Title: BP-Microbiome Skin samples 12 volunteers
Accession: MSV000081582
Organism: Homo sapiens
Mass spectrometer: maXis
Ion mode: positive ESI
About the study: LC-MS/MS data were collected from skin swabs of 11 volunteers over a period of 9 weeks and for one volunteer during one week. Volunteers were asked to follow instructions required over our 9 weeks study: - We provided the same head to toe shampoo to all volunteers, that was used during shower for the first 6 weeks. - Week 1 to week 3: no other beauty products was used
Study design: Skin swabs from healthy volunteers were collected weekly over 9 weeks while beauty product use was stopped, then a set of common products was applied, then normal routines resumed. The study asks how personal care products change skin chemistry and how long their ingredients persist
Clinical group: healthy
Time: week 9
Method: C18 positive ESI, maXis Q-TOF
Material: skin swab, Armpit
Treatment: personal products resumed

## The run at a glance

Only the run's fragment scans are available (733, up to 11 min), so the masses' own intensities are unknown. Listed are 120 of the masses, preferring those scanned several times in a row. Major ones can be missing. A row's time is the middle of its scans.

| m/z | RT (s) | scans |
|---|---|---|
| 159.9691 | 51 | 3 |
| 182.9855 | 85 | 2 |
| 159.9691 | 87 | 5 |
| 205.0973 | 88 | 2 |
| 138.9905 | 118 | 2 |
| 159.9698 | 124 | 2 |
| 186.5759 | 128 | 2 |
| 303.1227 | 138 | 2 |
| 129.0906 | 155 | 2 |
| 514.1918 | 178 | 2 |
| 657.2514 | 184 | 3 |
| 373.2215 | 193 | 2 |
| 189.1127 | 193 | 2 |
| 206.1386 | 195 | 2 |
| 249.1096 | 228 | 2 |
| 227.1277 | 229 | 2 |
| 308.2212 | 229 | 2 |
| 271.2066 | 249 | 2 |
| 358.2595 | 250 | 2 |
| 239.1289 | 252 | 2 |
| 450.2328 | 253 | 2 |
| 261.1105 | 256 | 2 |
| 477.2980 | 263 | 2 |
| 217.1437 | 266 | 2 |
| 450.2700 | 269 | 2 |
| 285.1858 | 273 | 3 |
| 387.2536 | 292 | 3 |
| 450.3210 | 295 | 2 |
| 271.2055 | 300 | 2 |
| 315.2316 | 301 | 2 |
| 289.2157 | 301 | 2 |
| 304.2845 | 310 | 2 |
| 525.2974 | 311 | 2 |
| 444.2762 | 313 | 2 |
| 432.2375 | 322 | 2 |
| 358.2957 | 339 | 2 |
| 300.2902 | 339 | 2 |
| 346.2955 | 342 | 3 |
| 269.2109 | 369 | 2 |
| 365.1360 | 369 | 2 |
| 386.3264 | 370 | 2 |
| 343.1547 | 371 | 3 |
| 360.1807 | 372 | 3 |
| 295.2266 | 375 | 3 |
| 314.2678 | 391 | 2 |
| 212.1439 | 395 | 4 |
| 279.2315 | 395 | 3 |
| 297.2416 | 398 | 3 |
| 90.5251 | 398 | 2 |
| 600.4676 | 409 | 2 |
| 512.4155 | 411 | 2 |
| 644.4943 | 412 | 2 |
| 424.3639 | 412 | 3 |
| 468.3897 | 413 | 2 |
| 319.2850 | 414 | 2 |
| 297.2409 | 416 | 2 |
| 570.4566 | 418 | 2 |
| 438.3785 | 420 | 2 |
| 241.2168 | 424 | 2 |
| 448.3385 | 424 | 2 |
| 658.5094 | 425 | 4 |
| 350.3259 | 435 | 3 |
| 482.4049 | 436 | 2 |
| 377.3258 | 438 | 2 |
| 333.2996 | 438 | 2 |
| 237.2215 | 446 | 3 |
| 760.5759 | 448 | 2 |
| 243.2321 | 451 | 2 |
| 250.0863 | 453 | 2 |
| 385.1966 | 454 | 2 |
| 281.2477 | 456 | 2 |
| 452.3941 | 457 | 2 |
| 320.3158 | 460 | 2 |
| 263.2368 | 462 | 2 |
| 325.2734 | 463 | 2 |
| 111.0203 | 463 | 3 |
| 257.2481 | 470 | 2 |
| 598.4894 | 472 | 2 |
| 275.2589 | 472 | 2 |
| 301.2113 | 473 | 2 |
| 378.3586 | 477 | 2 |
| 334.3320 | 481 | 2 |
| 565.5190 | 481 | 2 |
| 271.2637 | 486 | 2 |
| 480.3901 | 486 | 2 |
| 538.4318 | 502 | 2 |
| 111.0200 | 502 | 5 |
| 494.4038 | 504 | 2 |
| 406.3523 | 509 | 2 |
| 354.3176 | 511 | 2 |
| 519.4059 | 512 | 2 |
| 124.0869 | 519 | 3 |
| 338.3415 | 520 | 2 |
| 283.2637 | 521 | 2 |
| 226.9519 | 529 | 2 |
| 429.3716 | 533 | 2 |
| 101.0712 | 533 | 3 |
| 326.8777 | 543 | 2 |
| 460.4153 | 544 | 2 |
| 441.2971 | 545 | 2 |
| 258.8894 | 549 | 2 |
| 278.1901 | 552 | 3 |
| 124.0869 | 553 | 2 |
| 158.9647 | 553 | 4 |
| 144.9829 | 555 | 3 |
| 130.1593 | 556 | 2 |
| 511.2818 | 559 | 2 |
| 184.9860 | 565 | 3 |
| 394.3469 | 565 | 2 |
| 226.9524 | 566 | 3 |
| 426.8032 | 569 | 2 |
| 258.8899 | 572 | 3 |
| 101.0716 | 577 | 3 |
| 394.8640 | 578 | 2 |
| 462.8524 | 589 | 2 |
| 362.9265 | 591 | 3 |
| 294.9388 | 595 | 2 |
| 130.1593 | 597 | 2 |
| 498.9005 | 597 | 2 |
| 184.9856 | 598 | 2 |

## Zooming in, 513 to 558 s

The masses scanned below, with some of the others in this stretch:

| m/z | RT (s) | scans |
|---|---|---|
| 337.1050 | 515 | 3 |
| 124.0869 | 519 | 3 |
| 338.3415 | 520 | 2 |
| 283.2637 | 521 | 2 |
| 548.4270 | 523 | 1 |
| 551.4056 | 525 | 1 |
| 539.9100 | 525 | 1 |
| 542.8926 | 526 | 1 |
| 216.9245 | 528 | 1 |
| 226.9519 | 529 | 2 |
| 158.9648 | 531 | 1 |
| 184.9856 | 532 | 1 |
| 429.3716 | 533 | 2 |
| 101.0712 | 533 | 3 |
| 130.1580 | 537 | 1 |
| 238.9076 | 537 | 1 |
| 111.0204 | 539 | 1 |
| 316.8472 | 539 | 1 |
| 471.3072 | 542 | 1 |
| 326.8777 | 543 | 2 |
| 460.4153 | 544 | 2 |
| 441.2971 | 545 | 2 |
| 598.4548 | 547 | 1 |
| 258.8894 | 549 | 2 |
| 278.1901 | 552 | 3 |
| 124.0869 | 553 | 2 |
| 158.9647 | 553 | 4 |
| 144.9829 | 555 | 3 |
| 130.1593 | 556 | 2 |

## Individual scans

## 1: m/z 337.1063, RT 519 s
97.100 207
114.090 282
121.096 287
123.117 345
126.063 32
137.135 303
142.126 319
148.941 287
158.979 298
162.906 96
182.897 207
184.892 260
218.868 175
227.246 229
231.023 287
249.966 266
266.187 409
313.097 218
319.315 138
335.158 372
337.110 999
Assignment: Small ions: 121.096 C4H13N2O2+, 97.100 C7H13+. No confident formula. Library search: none.

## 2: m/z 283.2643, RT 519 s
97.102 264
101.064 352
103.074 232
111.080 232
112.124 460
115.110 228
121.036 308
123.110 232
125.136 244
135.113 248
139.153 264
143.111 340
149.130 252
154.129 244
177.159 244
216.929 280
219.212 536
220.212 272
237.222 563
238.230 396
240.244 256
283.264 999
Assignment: Precursor loses C2H6O to 237.222. Assigned product ions: 237.222 C16H29O+, 219.212 C16H27+, 111.080 C7H11O+, 97.102 C7H13+. Tentatively the lipid FA 16:1 ethyl ester (C18H34O2, [M+H]+). Much of the strong signal is not assigned to this ion.

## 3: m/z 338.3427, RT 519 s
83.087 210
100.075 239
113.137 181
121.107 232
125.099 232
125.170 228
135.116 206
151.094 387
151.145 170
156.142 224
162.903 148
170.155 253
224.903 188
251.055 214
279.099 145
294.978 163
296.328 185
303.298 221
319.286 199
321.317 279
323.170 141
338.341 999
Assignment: Precursor loses NH3 to 321.317. Best ion formula, uncertain: C22H44NO+. Much of the strong signal is not assigned to this ion.

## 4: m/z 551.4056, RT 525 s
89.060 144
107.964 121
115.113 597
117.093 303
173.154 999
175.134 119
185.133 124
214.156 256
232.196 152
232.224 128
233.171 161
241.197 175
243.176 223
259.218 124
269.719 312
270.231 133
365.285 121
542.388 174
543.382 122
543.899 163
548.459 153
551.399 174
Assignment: Small ions: 115.113 C7H15O+, 89.060 C4H9O2+. No confident formula. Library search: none.

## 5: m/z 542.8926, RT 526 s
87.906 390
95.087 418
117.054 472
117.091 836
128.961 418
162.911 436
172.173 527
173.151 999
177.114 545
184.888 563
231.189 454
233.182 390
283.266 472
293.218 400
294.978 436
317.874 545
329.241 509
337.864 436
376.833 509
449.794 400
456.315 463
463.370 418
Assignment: Small ions: 117.054 C5H9O3+, 95.087 C7H11+. No confident formula. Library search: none.

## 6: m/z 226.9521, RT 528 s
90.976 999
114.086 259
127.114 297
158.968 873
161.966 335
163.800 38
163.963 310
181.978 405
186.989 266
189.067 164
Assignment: Reads as salt cluster ion. A better scan would help confirm this.

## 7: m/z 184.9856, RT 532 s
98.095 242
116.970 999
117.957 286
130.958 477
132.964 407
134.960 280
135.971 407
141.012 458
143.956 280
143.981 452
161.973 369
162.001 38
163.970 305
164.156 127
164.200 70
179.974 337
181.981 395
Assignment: Reads as inorganic or metal-containing ion. A better scan would help confirm this.

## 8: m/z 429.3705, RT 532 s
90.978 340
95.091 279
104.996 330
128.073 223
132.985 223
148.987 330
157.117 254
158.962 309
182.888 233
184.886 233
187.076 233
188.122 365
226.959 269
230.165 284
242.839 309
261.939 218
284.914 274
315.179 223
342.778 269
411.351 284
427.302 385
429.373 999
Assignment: Best ion formula, uncertain: C29H49O2+. A better scan would help confirm this. Much of the strong signal is not assigned to this ion.

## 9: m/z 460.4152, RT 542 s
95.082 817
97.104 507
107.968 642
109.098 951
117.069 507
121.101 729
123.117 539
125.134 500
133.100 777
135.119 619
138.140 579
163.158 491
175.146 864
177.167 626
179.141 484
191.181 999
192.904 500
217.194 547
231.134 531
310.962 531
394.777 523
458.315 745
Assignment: Fragments: 217.194 C16H25+, 179.141 C12H19O+, 133.100 C10H13+, 123.117 C9H15+, 121.101 C9H13+, 117.069 C9H9+. Best ion formula, uncertain: C30H54NO2+. Much of the strong signal is not assigned to this ion.

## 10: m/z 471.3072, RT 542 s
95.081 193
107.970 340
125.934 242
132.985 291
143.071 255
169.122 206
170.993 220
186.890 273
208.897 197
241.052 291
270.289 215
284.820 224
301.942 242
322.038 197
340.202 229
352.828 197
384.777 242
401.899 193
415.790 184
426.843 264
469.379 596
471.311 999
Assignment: Best ion formula, uncertain: C27H44NaO5+. Another ion of the same compound would help confirm this. Much of the strong signal is not assigned to this ion.

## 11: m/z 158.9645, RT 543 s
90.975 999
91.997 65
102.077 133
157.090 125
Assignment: Reads as salt cluster ion. A better scan would help confirm this.

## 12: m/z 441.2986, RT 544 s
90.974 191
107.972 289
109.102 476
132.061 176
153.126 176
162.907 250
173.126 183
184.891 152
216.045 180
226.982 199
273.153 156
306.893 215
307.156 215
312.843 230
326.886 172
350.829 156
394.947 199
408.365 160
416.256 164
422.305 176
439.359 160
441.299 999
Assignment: Best ion formula, uncertain: C26H42NaO4+. Another ion of the same compound would help confirm this. Much of the strong signal is not assigned to this ion.

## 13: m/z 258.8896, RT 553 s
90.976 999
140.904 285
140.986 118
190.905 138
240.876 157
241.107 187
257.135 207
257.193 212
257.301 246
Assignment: Reads as inorganic or metal-containing ion. A better scan would help confirm this.

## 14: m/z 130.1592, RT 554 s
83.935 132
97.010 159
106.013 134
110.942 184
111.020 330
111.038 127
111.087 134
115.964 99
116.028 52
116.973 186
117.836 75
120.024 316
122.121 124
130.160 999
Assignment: Best ion formula, uncertain: C8H20N+. Much of the strong signal is not assigned to this ion.

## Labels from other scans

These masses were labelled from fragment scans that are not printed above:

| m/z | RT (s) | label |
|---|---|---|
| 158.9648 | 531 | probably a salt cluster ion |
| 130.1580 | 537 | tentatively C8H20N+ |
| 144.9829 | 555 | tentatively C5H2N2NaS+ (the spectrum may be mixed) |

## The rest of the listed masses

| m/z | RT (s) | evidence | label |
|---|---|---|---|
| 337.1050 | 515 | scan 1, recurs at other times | no label (perhaps background, or a peak's tail) |
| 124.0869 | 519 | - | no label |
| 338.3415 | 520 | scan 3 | tentatively C22H44NO+ (the spectrum may be mixed) |
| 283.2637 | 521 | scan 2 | tentatively FA 16:1 ethyl ester, C18H34O2 [M+H]+ (the spectrum may be mixed) |
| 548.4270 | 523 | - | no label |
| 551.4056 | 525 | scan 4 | no label |
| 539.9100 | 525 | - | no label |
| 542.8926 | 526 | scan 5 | no label |
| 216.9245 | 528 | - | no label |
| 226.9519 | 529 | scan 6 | probably a salt cluster ion |
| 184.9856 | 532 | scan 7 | probably an inorganic or metal-containing ion |
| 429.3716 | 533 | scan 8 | tentatively C29H49O2+ (the spectrum may be mixed) |
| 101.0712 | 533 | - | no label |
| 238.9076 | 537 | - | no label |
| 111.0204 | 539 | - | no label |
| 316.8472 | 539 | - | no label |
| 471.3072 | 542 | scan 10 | tentatively C27H44NaO5+ (the spectrum may be mixed) |
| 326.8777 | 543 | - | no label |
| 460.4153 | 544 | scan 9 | tentatively C30H54NO2+ (the spectrum may be mixed) |
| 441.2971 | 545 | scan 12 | tentatively C26H42NaO4+ (the spectrum may be mixed) |
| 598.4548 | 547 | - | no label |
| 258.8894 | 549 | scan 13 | probably an inorganic or metal-containing ion |
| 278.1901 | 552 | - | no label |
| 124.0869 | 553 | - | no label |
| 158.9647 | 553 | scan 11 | probably a salt cluster ion |
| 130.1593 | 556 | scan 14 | tentatively C8H20N+ (the spectrum may be mixed) |